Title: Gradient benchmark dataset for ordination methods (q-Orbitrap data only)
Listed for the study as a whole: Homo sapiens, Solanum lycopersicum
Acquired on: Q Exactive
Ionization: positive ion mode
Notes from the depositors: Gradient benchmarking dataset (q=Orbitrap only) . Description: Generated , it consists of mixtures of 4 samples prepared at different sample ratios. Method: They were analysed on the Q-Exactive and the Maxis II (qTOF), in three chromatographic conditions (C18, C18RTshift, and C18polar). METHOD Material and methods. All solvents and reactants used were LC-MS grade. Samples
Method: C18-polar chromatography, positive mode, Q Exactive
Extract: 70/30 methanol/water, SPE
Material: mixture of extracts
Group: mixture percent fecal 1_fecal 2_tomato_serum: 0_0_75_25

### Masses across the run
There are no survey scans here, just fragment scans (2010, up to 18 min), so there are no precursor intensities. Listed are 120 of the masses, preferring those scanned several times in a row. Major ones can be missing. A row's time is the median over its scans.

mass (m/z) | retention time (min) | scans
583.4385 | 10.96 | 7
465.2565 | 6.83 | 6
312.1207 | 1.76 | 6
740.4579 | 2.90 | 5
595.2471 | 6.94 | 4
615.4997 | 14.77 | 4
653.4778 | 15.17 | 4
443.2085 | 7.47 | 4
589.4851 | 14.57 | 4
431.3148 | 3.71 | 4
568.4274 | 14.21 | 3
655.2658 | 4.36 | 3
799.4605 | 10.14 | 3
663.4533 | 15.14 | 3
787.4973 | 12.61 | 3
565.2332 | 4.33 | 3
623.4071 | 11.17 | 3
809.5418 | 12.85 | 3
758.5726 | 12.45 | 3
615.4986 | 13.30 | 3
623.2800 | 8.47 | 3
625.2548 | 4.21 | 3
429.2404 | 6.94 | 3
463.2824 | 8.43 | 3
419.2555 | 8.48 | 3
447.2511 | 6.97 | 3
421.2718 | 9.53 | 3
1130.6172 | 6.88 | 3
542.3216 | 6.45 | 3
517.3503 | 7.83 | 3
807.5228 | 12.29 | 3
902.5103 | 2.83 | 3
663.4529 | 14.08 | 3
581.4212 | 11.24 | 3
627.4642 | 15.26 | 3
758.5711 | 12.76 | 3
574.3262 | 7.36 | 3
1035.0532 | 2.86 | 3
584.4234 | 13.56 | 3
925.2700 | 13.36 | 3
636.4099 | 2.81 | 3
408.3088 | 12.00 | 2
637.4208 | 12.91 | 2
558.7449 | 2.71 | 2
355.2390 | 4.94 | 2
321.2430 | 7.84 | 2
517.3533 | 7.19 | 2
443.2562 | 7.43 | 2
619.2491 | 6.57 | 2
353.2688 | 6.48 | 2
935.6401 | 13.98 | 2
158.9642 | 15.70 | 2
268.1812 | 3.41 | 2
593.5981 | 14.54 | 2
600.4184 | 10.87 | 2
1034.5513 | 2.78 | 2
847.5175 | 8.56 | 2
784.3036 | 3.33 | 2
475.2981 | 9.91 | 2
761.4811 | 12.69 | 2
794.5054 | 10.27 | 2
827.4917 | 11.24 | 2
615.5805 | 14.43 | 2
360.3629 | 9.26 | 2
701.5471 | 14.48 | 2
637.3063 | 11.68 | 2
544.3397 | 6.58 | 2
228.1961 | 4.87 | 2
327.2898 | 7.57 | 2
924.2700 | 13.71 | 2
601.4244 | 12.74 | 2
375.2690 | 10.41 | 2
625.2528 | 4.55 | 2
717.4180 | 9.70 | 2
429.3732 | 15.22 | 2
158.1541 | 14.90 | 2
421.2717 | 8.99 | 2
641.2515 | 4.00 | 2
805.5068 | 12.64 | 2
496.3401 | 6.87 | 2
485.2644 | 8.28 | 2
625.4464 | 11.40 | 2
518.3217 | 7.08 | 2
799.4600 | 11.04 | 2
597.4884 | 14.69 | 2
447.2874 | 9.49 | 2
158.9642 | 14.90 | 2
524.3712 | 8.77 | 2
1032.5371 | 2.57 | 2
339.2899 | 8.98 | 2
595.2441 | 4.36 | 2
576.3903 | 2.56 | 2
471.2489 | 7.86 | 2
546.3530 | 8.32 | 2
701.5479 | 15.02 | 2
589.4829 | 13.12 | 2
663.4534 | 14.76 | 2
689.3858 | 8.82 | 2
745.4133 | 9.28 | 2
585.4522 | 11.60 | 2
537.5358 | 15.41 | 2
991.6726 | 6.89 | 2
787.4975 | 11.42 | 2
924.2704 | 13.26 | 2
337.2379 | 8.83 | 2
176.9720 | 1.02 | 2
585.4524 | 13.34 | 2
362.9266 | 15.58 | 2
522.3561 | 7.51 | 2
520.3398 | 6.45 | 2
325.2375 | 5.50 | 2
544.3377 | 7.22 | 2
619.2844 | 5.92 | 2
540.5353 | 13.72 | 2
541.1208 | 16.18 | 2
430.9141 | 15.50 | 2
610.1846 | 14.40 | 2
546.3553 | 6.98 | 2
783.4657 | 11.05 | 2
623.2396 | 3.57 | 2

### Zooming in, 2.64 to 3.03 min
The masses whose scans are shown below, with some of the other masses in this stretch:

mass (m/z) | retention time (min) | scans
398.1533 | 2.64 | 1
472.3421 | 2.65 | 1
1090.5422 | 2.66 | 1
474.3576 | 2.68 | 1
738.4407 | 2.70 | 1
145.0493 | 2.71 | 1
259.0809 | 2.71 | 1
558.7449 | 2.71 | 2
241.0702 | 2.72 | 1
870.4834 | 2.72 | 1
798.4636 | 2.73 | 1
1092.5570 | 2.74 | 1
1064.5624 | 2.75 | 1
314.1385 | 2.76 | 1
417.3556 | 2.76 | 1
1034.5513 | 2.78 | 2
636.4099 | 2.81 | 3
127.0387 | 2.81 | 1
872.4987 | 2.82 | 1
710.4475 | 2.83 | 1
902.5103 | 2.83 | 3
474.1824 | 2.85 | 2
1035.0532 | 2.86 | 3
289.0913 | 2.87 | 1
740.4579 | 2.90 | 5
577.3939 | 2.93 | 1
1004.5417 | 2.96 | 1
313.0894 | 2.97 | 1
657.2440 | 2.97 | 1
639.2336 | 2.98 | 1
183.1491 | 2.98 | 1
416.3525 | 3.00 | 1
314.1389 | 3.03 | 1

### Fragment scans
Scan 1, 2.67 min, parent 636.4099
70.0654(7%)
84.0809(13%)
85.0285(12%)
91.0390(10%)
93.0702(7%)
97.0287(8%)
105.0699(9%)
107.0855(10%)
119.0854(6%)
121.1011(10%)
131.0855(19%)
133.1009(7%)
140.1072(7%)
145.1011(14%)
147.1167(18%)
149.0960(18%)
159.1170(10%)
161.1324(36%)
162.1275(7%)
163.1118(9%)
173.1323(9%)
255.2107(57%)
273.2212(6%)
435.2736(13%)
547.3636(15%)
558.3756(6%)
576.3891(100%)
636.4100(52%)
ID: Ion C35H58NO9+, likely [M+H]+ of C35H57NO9; structure open. Confidence 0.94. Likely class: Steroids and steroid derivatives.
Fragment ions:
  70.0654: C4H8N+
  84.0809: C5H10N+
  85.0285: C4H5O2+
  91.0390: C3H7O3+
  93.0702: C7H9+
  97.0287: C5H5O2+
  105.0699: C8H9+
  107.0855: C8H11+
  119.0854: C9H11+
  131.0855: C10H11+
  133.1009: C10H13+
  140.1072: C8H14NO+
  145.1011: C11H13+
  147.1167: C11H15+
  149.0960: C10H13O+
  159.1170: C12H15+
  161.1324: C12H17+
  162.1275: C11H16N+
  163.1118: C11H15O+
  173.1323: C13H17+
  255.2107: C19H27+
  273.2212: C19H29O+
  435.2736: C25H39O6+
  547.3636: C32H51O7+
  576.3891: C33H54NO7+
  636.4100: C35H58NO9+ (precursor)
Candidates for C35H57NO9 [M+H]+, with the chance of each:
  CC(=O)OC1CC(C)CNC12OC1CC3C4CCC5CC(OC6OC(CO)C(O)C(O)C6O)CCC5(C)C4CCC3(C)C1C2C (in silico): 0.18
  none of these: 0.82

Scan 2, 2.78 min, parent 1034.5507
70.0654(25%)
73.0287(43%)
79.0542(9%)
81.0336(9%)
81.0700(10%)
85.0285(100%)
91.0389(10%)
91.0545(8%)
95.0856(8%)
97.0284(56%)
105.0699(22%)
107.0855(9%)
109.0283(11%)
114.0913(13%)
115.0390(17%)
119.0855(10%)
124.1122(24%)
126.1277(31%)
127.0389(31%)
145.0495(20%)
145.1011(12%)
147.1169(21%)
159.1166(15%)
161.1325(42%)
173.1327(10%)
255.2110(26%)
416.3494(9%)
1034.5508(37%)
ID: [M+H]+ of Tomatine (C50H83NO21); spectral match. O(C1CCC2(C)C(CCC3C2CCC2(C)C3CC3OC4(CCC(C)CN4)C(C)C32)C1)C1OC(CO)C(OC2OC(CO)C(O)C(OC3OCC(O)C(O)C3O)C2OC2OC(CO)C(O)C(O)C2O)C(O)C1O Stereochemistry is not determined. (Steroids and steroid derivatives).
Fragment ions:
  70.0654: C4H8N+
  73.0287: C3H5O2+
  79.0542: C6H7+
  81.0336: C5H5O+
  81.0700: C6H9+
  85.0285: C4H5O2+
  91.0389: C3H7O3+
  91.0545: C7H7+
  95.0856: C7H11+
  97.0284: C5H5O2+
  105.0699: C8H9+
  107.0855: C8H11+
  109.0283: C6H5O2+
  114.0913: C6H12NO+
  115.0390: C5H7O3+
  119.0855: C9H11+
  124.1122: C8H14N+
  126.1277: C8H16N+
  127.0389: C6H7O3+
  145.0495: C6H9O4+
  145.1011: C11H13+
  147.1169: C11H15+
  159.1166: C12H15+
  161.1325: C12H17+
  173.1327: C13H17+
  255.2110: C19H27+
  1034.5508: C50H84NO21+ (precursor)

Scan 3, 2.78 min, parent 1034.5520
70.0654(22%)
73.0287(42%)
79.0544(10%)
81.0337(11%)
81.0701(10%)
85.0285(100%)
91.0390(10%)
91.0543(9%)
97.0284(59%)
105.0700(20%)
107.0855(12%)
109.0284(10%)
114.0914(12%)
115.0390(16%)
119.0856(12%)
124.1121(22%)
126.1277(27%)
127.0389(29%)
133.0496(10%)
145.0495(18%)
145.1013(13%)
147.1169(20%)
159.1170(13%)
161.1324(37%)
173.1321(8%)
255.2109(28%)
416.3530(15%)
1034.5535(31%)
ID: Neutral formula C50H83NO21 ([M+H]+); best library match Tomatine, SMILES CC1CCC2(NC1)OC1CC3C4CCC5CC(OC6OC(CO)C(OC7OC(CO)C(O)C(OC8OCC(O)C(O)C8O)C7OC7OC(CO)C(O)C(O)C7O)C(O)C6O)CCC5(C)C4CCC3(C)C1C2C. Regioisomers cannot be ruled out by MS2. (Steroids and steroid derivatives).
Fragment ions:
  70.0654: C4H8N+
  73.0287: C3H5O2+
  79.0544: C6H7+
  81.0337: C5H5O+
  81.0701: C6H9+
  85.0285: C4H5O2+
  91.0390: C3H7O3+
  91.0543: C7H7+
  97.0284: C5H5O2+
  105.0700: C8H9+
  107.0855: C8H11+
  109.0284: C6H5O2+
  114.0914: C6H12NO+
  115.0390: C5H7O3+
  119.0856: C9H11+
  124.1121: C8H14N+
  126.1277: C8H16N+
  127.0389: C6H7O3+
  133.0496: C5H9O4+
  145.0495: C6H9O4+
  145.1013: C11H13+
  147.1169: C11H15+
  159.1170: C12H15+
  161.1324: C12H17+
  173.1321: C13H17+
  255.2109: C19H27+
  416.3530: C27H46NO2+
  1034.5535: C50H84NO21+ (precursor)

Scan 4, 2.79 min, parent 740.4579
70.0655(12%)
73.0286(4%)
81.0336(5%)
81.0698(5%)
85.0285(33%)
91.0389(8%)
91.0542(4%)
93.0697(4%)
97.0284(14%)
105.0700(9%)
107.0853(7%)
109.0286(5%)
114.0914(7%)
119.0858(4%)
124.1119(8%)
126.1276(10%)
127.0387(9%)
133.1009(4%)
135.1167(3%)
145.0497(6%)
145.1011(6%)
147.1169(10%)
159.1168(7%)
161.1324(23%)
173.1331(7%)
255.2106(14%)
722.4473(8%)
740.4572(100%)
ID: Ion C39H66NO12+, likely [M+H]+ of C39H65NO12; structure open. Confidence 0.99. Likely class: Steroids and steroid derivatives.
Fragment ions:
  70.0655: C4H8N+
  73.0286: C3H5O2+
  81.0336: C5H5O+
  81.0698: C6H9+
  85.0285: C4H5O2+
  91.0389: C3H7O3+
  91.0542: C7H7+
  93.0697: C7H9+
  97.0284: C5H5O2+
  105.0700: C8H9+
  107.0853: C8H11+
  109.0286: C6H5O2+
  114.0914: C6H12NO+
  119.0858: C9H11+
  124.1119: C8H14N+
  126.1276: C8H16N+
  127.0387: C6H7O3+
  133.1009: C10H13+
  135.1167: C10H15+
  145.0497: C6H9O4+
  145.1011: C11H13+
  147.1169: C11H15+
  159.1168: C12H15+
  161.1324: C12H17+
  173.1331: C13H17+
  255.2106: C19H27+
  722.4473: C39H64NO11+
  740.4572: C39H66NO12+ (precursor)

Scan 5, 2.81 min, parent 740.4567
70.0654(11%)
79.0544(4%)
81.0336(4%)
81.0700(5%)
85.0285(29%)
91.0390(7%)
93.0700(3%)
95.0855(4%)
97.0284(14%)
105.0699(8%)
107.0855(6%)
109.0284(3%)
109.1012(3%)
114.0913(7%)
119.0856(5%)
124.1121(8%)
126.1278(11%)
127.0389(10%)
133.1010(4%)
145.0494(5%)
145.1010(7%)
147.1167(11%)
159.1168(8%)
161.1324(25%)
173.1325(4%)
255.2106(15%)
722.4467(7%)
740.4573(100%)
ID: Ion C39H66NO12+, likely [M+H]+ of C39H65NO12; structure open. Confidence 0.99. Likely class: Steroids and steroid derivatives.
Fragment ions:
  70.0654: C4H8N+
  79.0544: C6H7+
  81.0336: C5H5O+
  81.0700: C6H9+
  85.0285: C4H5O2+
  91.0390: C3H7O3+
  93.0700: C7H9+
  95.0855: C7H11+
  97.0284: C5H5O2+
  105.0699: C8H9+
  107.0855: C8H11+
  109.0284: C6H5O2+
  109.1012: C8H13+
  114.0913: C6H12NO+
  119.0856: C9H11+
  124.1121: C8H14N+
  126.1278: C8H16N+
  127.0389: C6H7O3+
  133.1010: C10H13+
  145.0494: C6H9O4+
  145.1010: C11H13+
  147.1167: C11H15+
  159.1168: C12H15+
  161.1324: C12H17+
  173.1325: C13H17+
  255.2106: C19H27+
  722.4467: C39H64NO11+
  740.4573: C39H66NO12+ (precursor)

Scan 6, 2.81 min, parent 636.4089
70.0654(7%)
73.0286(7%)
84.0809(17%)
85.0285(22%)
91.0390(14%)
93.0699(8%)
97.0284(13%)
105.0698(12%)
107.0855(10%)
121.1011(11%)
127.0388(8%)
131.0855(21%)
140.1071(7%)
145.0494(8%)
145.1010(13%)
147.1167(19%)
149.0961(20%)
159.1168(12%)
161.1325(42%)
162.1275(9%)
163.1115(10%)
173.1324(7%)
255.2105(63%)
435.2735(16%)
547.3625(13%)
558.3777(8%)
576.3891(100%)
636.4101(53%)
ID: Ion C35H58NO9+, likely [M+H]+ of C35H57NO9; structure open. Confidence 0.94. Likely class: Steroids and steroid derivatives.
Fragment ions:
  70.0654: C4H8N+
  73.0286: C3H5O2+
  84.0809: C5H10N+
  85.0285: C4H5O2+
  91.0390: C3H7O3+
  93.0699: C7H9+
  97.0284: C5H5O2+
  105.0698: C8H9+
  107.0855: C8H11+
  127.0388: C6H7O3+
  131.0855: C10H11+
  140.1071: C8H14NO+
  145.0494: C6H9O4+
  145.1010: C11H13+
  147.1167: C11H15+
  149.0961: C10H13O+
  159.1168: C12H15+
  161.1325: C12H17+
  162.1275: C11H16N+
  163.1115: C11H15O+
  173.1324: C13H17+
  255.2105: C19H27+
  435.2735: C25H39O6+
  547.3625: C32H51O7+
  558.3777: C33H52NO6+
  576.3891: C33H54NO7+
  636.4101: C35H58NO9+ (precursor)
Candidates for C35H57NO9 [M+H]+, with the chance of each:
  CC(=O)OC1CC(C)CNC12OC1CC3C4CCC5CC(OC6OC(CO)C(O)C(O)C6O)CCC5(C)C4CCC3(C)C1C2C (in silico): 0.18
  none of these: 0.82

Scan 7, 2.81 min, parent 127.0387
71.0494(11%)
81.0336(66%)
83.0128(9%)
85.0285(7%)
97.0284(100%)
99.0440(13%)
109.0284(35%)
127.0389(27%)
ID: Ion formula C6H7O3+; adduct and structure open. May be an in-source fragment. Confidence 1.00.
Fragment ions:
  71.0494: C4H7O+
  81.0336: C5H5O+
  83.0128: C4H3O2+
  85.0285: C4H5O2+
  97.0284: C5H5O2+
  99.0440: C5H7O2+
  109.0284: C6H5O2+
  127.0389: C6H7O3+ (precursor)

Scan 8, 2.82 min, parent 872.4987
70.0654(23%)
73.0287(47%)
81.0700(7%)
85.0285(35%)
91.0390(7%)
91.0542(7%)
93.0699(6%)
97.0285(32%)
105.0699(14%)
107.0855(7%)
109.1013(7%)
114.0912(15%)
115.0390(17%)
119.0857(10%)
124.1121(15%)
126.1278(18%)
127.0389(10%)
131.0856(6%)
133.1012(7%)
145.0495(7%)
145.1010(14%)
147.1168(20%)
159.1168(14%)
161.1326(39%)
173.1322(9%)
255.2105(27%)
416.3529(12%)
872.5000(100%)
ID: Ion C44H74NO16+, likely [M+H]+ of C44H73NO16; structure open. Confidence 0.99. Likely class: Steroids and steroid derivatives.
Fragment ions:
  70.0654: C4H8N+
  73.0287: C3H5O2+
  81.0700: C6H9+
  85.0285: C4H5O2+
  91.0390: C3H7O3+
  91.0542: C7H7+
  93.0699: C7H9+
  97.0285: C5H5O2+
  105.0699: C8H9+
  107.0855: C8H11+
  109.1013: C8H13+
  114.0912: C6H12NO+
  115.0390: C5H7O3+
  119.0857: C9H11+
  124.1121: C8H14N+
  126.1278: C8H16N+
  127.0389: C6H7O3+
  131.0856: C10H11+
  133.1012: C10H13+
  145.0495: C6H9O4+
  145.1010: C11H13+
  147.1168: C11H15+
  159.1168: C12H15+
  161.1326: C12H17+
  173.1322: C13H17+
  255.2105: C19H27+
  416.3529: C27H46NO2+
  872.5000: C44H74NO16+ (precursor)
Candidates for C44H73NO16 [M+H]+, with the chance of each:
  CC1CCC2(NC1)OC1CC3C4CCC5CC(OC6OC(CO)C(OC7OC(CO)C(O)C(OC8OCC(O)C(O)C8O)C7O)C(O)C6O)CCC5(C)C4CCC3(C)C1C2C: 0.06
  CC1CCC2(NC1)OC1CC3C4CCC5CC(OC6OC(CO)C(OC7OC(CO)C(O)C(O)C7OC7OCC(O)C(O)C7O)C(O)C6O)CCC5(C)C4CCC3(C)C1C2C: 0.05
  CC1CCC2(NC1)OC1CC3C4CCC5CC(OC6OC(CO)C(O)C(OC7OCC(O)C(O)C7O)C6OC6OC(CO)C(O)C(O)C6O)CCC5(C)C4CCC3(C)C1C2C (in silico): 0.03
  none of these: 0.86

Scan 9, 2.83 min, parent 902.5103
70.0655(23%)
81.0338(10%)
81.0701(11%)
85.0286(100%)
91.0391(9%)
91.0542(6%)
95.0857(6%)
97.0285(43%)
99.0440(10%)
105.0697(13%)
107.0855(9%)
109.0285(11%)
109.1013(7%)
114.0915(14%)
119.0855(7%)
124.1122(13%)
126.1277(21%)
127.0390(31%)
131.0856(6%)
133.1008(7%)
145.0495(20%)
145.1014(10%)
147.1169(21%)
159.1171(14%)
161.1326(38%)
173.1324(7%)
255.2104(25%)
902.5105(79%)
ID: Ion C45H76NO17+, likely [M+H]+ of C45H75NO17; structure open. Confidence 0.99. Likely class: Steroids and steroid derivatives.
Fragment ions:
  70.0655: C4H8N+
  81.0338: C5H5O+
  81.0701: C6H9+
  85.0286: C4H5O2+
  91.0391: C3H7O3+
  91.0542: C7H7+
  95.0857: C7H11+
  97.0285: C5H5O2+
  99.0440: C5H7O2+
  105.0697: C8H9+
  107.0855: C8H11+
  109.0285: C6H5O2+
  109.1013: C8H13+
  114.0915: C6H12NO+
  119.0855: C9H11+
  124.1122: C8H14N+
  126.1277: C8H16N+
  127.0390: C6H7O3+
  131.0856: C10H11+
  133.1008: C10H13+
  145.0495: C6H9O4+
  145.1014: C11H13+
  147.1169: C11H15+
  159.1171: C12H15+
  161.1326: C12H17+
  173.1324: C13H17+
  255.2104: C19H27+
  902.5105: C45H76NO17+ (precursor)
Candidates for C45H75NO17 [M+H]+, with the chance of each:
  CC1CCC2(NC1)OC1CC3C4CCC5CC(OC6OC(CO)C(OC7OC(CO)C(O)C(O)C7OC7OC(CO)C(O)C(O)C7O)C(O)C6O)CCC5(C)C4CCC3(C)C1C2C: 0.27
  CC1CCC2(NC1)OC1CC3C4CCC5CC(OC6OC(CO)C(O)C(OC7OC(CO)C(O)C(O)C7O)C6OC6OC(CO)C(O)C(O)C6O)CCC5(C)C4CCC3(C)C1C2C (in silico): 0.05
  none of these: 0.68

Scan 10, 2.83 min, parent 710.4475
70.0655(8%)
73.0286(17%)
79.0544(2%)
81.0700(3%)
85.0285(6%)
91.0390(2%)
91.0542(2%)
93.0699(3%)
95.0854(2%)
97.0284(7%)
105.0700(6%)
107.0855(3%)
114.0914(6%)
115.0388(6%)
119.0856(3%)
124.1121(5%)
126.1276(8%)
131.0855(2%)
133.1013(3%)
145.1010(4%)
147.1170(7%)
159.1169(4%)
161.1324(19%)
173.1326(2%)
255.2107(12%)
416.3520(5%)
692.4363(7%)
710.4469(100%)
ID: Tentatively CC1CCC2(NC1)OC1CC3C4CCC5CC(OC6OC(CO)C(OC7OCC(O)C(O)C7O)C(O)C6O)CCC5(C)C4CCC3(C)C1C2C or a related isomer (C38H63NO11, [M+H]+). Confidence 0.51. Likely class: Steroids and steroid derivatives.
Fragment ions:
  70.0655: C4H8N+
  73.0286: C3H5O2+
  79.0544: C6H7+
  81.0700: C6H9+
  85.0285: C4H5O2+
  91.0390: C3H7O3+
  91.0542: C7H7+
  93.0699: C7H9+
  95.0854: C7H11+
  97.0284: C5H5O2+
  105.0700: C8H9+
  107.0855: C8H11+
  114.0914: C6H12NO+
  115.0388: C5H7O3+
  119.0856: C9H11+
  124.1121: C8H14N+
  126.1276: C8H16N+
  131.0855: C10H11+
  133.1013: C10H13+
  145.1010: C11H13+
  147.1170: C11H15+
  159.1169: C12H15+
  161.1324: C12H17+
  173.1326: C13H17+
  255.2107: C19H27+
  416.3520: C27H46NO2+
  692.4363: C38H62NO10+
  710.4469: C38H64NO11+ (precursor)
Candidates for C38H63NO11 [M+H]+, with the chance of each:
  CC1CCC2(NC1)OC1CC3C4CCC5CC(OC6OC(CO)C(OC7OCC(O)C(O)C7O)C(O)C6O)CCC5(C)C4CCC3(C)C1C2C: 0.23
  CC1CCC2(NC1)OC1CC3C4CCC5CC(OC6OC(CO)C(O)C(OC7OCC(O)C(O)C7O)C6O)CCC5(C)C4CCC3(C)C1C2C: 0.04
  CC1CCC2(NC1)OC1CC3C4CCC5CC(OC6OC(COC7OCC(O)C(O)C7O)C(O)C(O)C6O)CCC5(C)C4CCC3(C)C1C2C: 0.03
  none of these: 0.70

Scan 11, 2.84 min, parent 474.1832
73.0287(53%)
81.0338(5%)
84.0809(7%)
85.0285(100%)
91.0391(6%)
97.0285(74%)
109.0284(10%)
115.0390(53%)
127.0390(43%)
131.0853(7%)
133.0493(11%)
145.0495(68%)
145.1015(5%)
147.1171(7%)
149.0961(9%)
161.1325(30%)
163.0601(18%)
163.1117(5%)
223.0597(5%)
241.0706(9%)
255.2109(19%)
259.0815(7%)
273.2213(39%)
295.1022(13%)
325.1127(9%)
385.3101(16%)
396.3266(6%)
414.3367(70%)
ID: By mass alone: 163.1117 C11H15O+, 163.0601 C6H11O5+, 161.1325 C12H17+, 149.0961 C10H13O+, 147.1171 C11H15+, 145.0495 C6H9O4+, 131.0853 C10H11+, 127.0390 C6H7O3+, 115.0390 C5H7O3+, 109.0284 C6H5O2+, 97.0285 C5H5O2+, 91.0391 C3H7O3+, 85.0285 C4H5O2+, 84.0809 C5H10N+, 73.0287 C3H5O2+. No formula scored well. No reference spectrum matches.

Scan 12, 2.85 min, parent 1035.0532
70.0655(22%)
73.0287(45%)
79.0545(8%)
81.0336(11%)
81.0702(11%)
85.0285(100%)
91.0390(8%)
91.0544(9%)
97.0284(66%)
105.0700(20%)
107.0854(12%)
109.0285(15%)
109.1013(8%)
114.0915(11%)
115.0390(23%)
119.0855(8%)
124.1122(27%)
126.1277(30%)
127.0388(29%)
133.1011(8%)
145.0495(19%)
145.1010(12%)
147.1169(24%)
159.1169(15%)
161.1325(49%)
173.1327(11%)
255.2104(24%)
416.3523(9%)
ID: By mass alone: 173.1327 C13H17+, 161.1325 C12H17+, 159.1169 C12H15+, 147.1169 C11H15+, 145.1010 C11H13+, 145.0495 C6H9O4+, 133.1011 C10H13+, 127.0388 C6H7O3+, 126.1277 C8H16N+, 124.1122 C8H14N+, 119.0855 C9H11+, 115.0390 C5H7O3+, 114.0915 C6H12NO+, 109.1013 C8H13+, 109.0285 C6H5O2+, 107.0854 C8H11+, 105.0700 C8H9+, 97.0284 C5H5O2+, 91.0544 C7H7+, 91.0390 C3H7O3+, 85.0285 C4H5O2+, 81.0702 C6H9+, 81.0336 C5H5O+, 79.0545 C6H7+, 73.0287 C3H5O2+, 70.0655 C4H8N+. No formula scored well. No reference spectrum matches.

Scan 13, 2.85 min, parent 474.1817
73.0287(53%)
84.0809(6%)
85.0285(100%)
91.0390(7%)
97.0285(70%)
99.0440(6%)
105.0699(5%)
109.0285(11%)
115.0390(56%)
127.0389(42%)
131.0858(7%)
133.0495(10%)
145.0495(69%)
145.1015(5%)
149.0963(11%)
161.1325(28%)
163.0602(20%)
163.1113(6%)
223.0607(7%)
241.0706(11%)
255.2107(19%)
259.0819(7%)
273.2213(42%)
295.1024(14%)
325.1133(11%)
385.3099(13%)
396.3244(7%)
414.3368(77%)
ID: By mass alone: 163.1113 C11H15O+, 163.0602 C6H11O5+, 161.1325 C12H17+, 149.0963 C10H13O+, 145.1015 C11H13+, 145.0495 C6H9O4+, 133.0495 C5H9O4+, 131.0858 C10H11+, 127.0389 C6H7O3+, 115.0390 C5H7O3+, 109.0285 C6H5O2+, 105.0699 C8H9+, 99.0440 C5H7O2+, 97.0285 C5H5O2+, 91.0390 C3H7O3+, 85.0285 C4H5O2+, 84.0809 C5H10N+, 73.0287 C3H5O2+. No formula scored well. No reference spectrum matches.

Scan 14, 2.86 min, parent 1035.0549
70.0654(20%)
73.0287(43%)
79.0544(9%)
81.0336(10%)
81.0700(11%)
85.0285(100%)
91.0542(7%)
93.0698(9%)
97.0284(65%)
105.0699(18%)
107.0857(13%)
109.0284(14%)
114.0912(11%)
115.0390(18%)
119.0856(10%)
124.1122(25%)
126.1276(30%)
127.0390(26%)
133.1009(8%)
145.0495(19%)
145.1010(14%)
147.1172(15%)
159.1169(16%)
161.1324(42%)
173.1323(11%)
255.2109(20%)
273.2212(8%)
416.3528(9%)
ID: By mass alone: 173.1323 C13H17+, 161.1324 C12H17+, 159.1169 C12H15+, 147.1172 C11H15+, 145.1010 C11H13+, 145.0495 C6H9O4+, 133.1009 C10H13+, 127.0390 C6H7O3+, 126.1276 C8H16N+, 124.1122 C8H14N+, 119.0856 C9H11+, 115.0390 C5H7O3+, 114.0912 C6H12NO+, 109.0284 C6H5O2+, 107.0857 C8H11+, 105.0699 C8H9+, 97.0284 C5H5O2+, 93.0698 C7H9+, 91.0542 C7H7+, 85.0285 C4H5O2+, 81.0700 C6H9+, 81.0336 C5H5O+, 79.0544 C6H7+, 73.0287 C3H5O2+, 70.0654 C4H8N+. No formula scored well. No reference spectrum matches.

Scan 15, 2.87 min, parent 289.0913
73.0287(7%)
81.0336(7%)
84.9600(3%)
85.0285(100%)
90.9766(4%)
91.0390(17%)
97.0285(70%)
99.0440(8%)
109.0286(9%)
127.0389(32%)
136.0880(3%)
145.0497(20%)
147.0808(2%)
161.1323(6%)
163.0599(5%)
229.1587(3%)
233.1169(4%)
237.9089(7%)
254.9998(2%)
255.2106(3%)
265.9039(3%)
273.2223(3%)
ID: Ion formula C12H17O8+; adduct and structure open. Confidence 1.00.
Fragment ions:
  73.0287: C3H5O2+
  81.0336: C5H5O+
  85.0285: C4H5O2+
  91.0390: C3H7O3+
  97.0285: C5H5O2+
  99.0440: C5H7O2+
  109.0286: C6H5O2+
  127.0389: C6H7O3+
  145.0497: C6H9O4+
  163.0599: C6H11O5+

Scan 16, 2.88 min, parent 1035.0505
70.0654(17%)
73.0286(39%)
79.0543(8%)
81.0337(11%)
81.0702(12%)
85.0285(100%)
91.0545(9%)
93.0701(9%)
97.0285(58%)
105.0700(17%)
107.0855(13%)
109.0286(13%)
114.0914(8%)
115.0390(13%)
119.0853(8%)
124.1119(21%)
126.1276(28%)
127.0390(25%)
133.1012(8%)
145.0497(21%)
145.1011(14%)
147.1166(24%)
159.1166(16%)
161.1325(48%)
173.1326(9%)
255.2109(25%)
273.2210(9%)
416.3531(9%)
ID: By mass alone: 173.1326 C13H17+, 161.1325 C12H17+, 159.1166 C12H15+, 147.1166 C11H15+, 145.1011 C11H13+, 145.0497 C6H9O4+, 133.1012 C10H13+, 127.0390 C6H7O3+, 126.1276 C8H16N+, 124.1119 C8H14N+, 119.0853 C9H11+, 115.0390 C5H7O3+, 114.0914 C6H12NO+, 109.0286 C6H5O2+, 107.0855 C8H11+, 105.0700 C8H9+, 97.0285 C5H5O2+, 93.0701 C7H9+, 91.0545 C7H7+, 85.0285 C4H5O2+, 81.0702 C6H9+, 81.0337 C5H5O+, 79.0543 C6H7+, 73.0286 C3H5O2+, 70.0654 C4H8N+. No formula scored well. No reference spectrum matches.

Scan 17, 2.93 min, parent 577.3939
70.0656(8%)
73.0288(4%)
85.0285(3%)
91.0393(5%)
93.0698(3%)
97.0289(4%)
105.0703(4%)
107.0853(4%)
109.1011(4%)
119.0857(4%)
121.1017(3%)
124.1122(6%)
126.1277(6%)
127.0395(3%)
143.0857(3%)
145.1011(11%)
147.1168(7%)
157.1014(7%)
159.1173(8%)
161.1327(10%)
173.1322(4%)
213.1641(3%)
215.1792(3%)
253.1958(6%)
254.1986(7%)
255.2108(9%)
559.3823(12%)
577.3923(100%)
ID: Mass differences fit H2O to 559.3823. By mass alone: 173.1322 C13H17+, 161.1327 C12H17+, 159.1173 C12H15+, 157.1014 C12H13+, 147.1168 C11H15+, 145.1011 C11H13+, 143.0857 C11H11+, 127.0395 C6H7O3+, 126.1277 C8H16N+, 124.1122 C8H14N+, 119.0857 C9H11+, 109.1011 C8H13+, 107.0853 C8H11+, 105.0703 C8H9+, 97.0289 C5H5O2+, 93.0698 C7H9+, 91.0393 C3H7O3+, 85.0285 C4H5O2+, 73.0288 C3H5O2+, 70.0656 C4H8N+. No formula scored well. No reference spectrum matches.

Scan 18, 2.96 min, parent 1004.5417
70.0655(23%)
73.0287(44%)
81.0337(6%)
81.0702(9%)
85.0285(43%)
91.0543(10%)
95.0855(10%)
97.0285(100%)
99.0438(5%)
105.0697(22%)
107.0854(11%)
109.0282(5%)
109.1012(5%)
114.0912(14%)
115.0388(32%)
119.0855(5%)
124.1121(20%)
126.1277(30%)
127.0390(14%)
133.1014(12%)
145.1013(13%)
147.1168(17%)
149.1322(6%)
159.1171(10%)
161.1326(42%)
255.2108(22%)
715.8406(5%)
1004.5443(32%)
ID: Ion C49H82NO20+, likely [M+H]+ of C49H81NO20; structure open. Confidence 0.92. Likely class: Steroids and steroid derivatives.
Fragment ions:
  70.0655: C4H8N+
  73.0287: C3H5O2+
  81.0337: C5H5O+
  81.0702: C6H9+
  85.0285: C4H5O2+
  91.0543: C7H7+
  95.0855: C7H11+
  97.0285: C5H5O2+
  99.0438: C5H7O2+
  105.0697: C8H9+
  107.0854: C8H11+
  109.0282: C6H5O2+
  109.1012: C8H13+
  114.0912: C6H12NO+
  115.0388: C5H7O3+
  119.0855: C9H11+
  124.1121: C8H14N+
  126.1277: C8H16N+
  127.0390: C6H7O3+
  133.1014: C10H13+
  145.1013: C11H13+
  147.1168: C11H15+
  149.1322: C11H17+
  159.1171: C12H15+
  161.1326: C12H17+
  255.2108: C19H27+
  1004.5443: C49H82NO20+ (precursor)

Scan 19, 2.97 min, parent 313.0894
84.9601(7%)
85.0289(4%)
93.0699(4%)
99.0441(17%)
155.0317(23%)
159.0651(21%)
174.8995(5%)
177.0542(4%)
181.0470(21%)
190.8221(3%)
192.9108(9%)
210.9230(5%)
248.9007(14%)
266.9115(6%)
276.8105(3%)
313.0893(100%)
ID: Ion C12H18NaO8+, likely [M+Na]+ of C12H18O8; structure open. Confidence 0.93.
Fragment ions:
  85.0289: C4H5O2+
  93.0699: C7H9+
  99.0441: C5H7O2+
  155.0317: C5H8NaO4+
  159.0651: C7H11O4+
  177.0542: C10H9O3+
  181.0470: C7H10NaO4+
  313.0893: C12H18NaO8+ (precursor)
Candidates for C12H18O8 [M+Na]+, with the chance of each:
  COC(=O)CCC(=O)OCCOC(=O)CCC(=O)OC: 0.17
  2-(2-acetyloxypropanoyloxy)ethyl 2-acetyloxypropanoate, CC(=O)OC(C)C(=O)OCCOC(=O)C(C)OC(C)=O: 0.11
  2,3-diacetyloxypropyl 2-acetyloxypropanoate, CC(=O)OCC(COC(=O)C(C)OC(C)=O)OC(C)=O: 0.10
  2-(3-acetyloxypropanoyloxy)ethyl 3-acetyloxypropanoate, CC(=O)OCCC(=O)OCCOC(=O)CCOC(C)=O: 0.09
  none of these: 0.53

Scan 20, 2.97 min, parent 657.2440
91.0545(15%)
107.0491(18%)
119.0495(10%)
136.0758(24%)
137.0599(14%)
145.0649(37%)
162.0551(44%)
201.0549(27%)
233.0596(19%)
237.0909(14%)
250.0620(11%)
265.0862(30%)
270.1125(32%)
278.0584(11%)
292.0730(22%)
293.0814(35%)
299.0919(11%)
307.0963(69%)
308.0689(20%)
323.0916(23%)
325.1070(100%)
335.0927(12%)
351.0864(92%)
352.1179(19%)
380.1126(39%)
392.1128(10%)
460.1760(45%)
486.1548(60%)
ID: Ion C36H37N2O10+, likely [M+H]+ of C36H36N2O10; structure open. Confidence 0.99.
Fragment ions:
  91.0545: C7H7+
  107.0491: C7H7O+
  119.0495: C8H7O+
  136.0758: C8H10NO+
  137.0599: C8H9O2+
  145.0649: C10H9O+
  162.0551: C9H8NO2+
  201.0549: C12H9O3+
  233.0596: C16H9O2+
  237.0909: C16H13O2+
  250.0620: C16H10O3+•
  265.0862: C17H13O3+
  270.1125: C16H16NO3+
  278.0584: C17H10O4+•
  292.0730: C18H12O4+•
  293.0814: C18H13O4+
  299.0919: C17H15O5+
  307.0963: C19H15O4+
  308.0689: C18H12O5+•
  323.0916: C19H15O5+
  325.1070: C19H17O5+
  351.0864: C20H15O6+
  352.1179: C20H18NO5+
  380.1126: C21H18NO6+
  392.1128: C22H18NO6+
  460.1760: C27H26NO6+
  486.1548: C28H24NO7+
Candidates for C36H36N2O10 [M+H]+, with the chance of each:
  COc1cc(C2Oc3c(OC)cc(C=CC(=O)NCC(O)c4ccc(O)cc4)cc3C2C(=O)NCC(O)c2ccc(O)cc2)ccc1O (in silico): 0.17
  none of these: 0.83

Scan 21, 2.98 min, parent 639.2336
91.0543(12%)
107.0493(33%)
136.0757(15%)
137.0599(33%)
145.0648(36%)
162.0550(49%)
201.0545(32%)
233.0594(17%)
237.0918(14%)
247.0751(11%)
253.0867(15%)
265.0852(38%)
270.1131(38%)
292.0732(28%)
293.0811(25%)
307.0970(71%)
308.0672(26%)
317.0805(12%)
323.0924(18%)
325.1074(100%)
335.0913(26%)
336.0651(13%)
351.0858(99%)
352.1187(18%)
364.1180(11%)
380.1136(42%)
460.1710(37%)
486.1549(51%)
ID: Comes out with scan 20, and together they fit one molecule, C36H36N2O10, as [M+H]+ there and [M+H-H2O]+ here. The ion is then C36H35N2O9+.
Fragment ions:
  91.0543: C7H7+
  107.0493: C7H7O+
  136.0757: C8H10NO+
  137.0599: C8H9O2+
  145.0648: C10H9O+
  162.0550: C9H8NO2+
  201.0545: C12H9O3+
  233.0594: C16H9O2+
  237.0918: C16H13O2+
  247.0751: C17H11O2+
  253.0867: C16H13O3+
  265.0852: C17H13O3+
  270.1131: C16H16NO3+
  292.0732: C18H12O4+•
  293.0811: C18H13O4+
  307.0970: C19H15O4+
  308.0672: C18H12O5+•
  317.0805: C20H13O4+
  323.0924: C19H15O5+
  325.1074: C19H17O5+
  335.0913: C20H15O5+
  351.0858: C20H15O6+
  352.1187: C20H18NO5+
  364.1180: C21H18NO5+
  380.1136: C21H18NO6+
  460.1710: C34H22NO+
  486.1549: C28H24NO7+
Candidates for C36H34N2O9 [M+H]+, with the chance of each:
  COc1cc(C2Oc3c(OC)cc(C=CC(=O)NC=Cc4ccc(O)cc4)cc3C2C(=O)NCC(O)c2ccc(O)cc2)ccc1O (in silico): 0.15
  none of these: 0.85

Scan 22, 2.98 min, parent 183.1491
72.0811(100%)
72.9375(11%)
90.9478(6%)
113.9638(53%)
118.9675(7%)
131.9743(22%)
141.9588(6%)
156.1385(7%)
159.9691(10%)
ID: Ion C10H19N2O+, likely [M+H]+ of C10H18N2O; structure open. Confidence 0.96.
Fragment ions:
  72.0811: C4H10N+
  156.1385: C9H18NO+

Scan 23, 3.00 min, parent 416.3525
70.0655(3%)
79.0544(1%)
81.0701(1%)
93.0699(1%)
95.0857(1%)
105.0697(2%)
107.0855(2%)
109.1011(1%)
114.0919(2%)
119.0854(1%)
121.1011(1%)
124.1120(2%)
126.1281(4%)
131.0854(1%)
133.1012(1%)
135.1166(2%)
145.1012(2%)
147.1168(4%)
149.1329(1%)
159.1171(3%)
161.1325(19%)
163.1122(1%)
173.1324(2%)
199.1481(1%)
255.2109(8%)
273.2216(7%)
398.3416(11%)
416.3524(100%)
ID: Level 2: Tomatidine | C27H45NO2 | [M+H]+ | C1CC2(NCC1C)OC1CC3C4CCC5CC(O)CCC5(C)C4CCC3(C)C1C2C. (Steroids and steroid derivatives).
Fragment ions:
  70.0655: C4H8N+
  79.0544: C6H7+
  81.0701: C6H9+
  93.0699: C7H9+
  95.0857: C7H11+
  105.0697: C8H9+
  107.0855: C8H11+
  109.1011: C8H13+
  114.0919: C6H12NO+
  119.0854: C9H11+
  124.1120: C8H14N+
  126.1281: C8H16N+
  131.0854: C10H11+
  133.1012: C10H13+
  135.1166: C10H15+
  145.1012: C11H13+
  147.1168: C11H15+
  149.1329: C11H17+
  159.1171: C12H15+
  161.1325: C12H17+
  163.1122: C11H15O+
  173.1324: C13H17+
  199.1481: C15H19+
  255.2109: C19H27+
  273.2216: C19H29O+
  398.3416: C27H44NO+
  416.3524: C27H46NO2+ (precursor)

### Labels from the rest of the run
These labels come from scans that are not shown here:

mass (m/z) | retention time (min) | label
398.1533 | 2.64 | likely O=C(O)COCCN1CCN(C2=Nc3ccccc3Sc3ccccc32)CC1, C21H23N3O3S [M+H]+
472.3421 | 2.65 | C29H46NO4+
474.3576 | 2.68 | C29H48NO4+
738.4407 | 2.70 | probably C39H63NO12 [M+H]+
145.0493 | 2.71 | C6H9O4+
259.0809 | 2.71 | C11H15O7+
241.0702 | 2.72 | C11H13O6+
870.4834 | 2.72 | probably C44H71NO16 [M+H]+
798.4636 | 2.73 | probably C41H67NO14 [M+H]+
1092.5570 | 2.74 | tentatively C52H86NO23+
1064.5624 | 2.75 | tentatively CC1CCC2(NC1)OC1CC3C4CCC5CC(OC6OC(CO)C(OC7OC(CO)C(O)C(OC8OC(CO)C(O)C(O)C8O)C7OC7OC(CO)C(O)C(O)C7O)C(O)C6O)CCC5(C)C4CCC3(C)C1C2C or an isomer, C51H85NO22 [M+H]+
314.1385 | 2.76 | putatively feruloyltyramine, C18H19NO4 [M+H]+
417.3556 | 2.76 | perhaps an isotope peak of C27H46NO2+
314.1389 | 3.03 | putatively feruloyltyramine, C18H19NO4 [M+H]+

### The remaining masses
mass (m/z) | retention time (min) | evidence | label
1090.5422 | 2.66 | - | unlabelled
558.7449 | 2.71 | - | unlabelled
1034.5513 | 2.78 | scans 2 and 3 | putatively Tomatine or an isomer, C50H83NO21 [M+H]+
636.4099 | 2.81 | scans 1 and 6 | probably C35H57NO9 [M+H]+
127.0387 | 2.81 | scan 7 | C6H7O3+
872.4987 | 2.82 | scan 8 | probably C44H73NO16 [M+H]+
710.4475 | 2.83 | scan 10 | tentatively CC1CCC2(NC1)OC1CC3C4CCC5CC(OC6OC(CO)C(OC7OCC(O)C(O)C7O)C(O)C6O)CCC5(C)C4CCC3(C)C1C2C or an isomer, C38H63NO11 [M+H]+
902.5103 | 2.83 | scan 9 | probably C45H75NO17 [M+H]+
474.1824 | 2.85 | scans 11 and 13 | unlabelled
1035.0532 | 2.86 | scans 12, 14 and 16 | unlabelled
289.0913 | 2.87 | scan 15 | C12H17O8+
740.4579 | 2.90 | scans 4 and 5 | probably C39H65NO12 [M+H]+
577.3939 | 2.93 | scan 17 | unlabelled
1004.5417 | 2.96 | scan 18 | probably C49H81NO20 [M+H]+
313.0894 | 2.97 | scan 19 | probably C12H18O8 [M+Na]+
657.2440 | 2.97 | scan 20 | probably C36H36N2O10 [M+H]+
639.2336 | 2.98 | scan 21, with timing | probably [M+H-H2O]+ of the molecule that gives 657.2440 (C36H36N2O10)
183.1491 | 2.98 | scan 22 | probably C10H18N2O [M+H]+
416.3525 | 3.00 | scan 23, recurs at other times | putatively Tomatidine, C27H45NO2 [M+H]+ (perhaps background, or a peak's tail)

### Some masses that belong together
- At 2.97 min, 2 masses probably come from one molecule, C36H36N2O10: 657.2440 [M+H]+ and 639.2336 [M+H-H2O]+.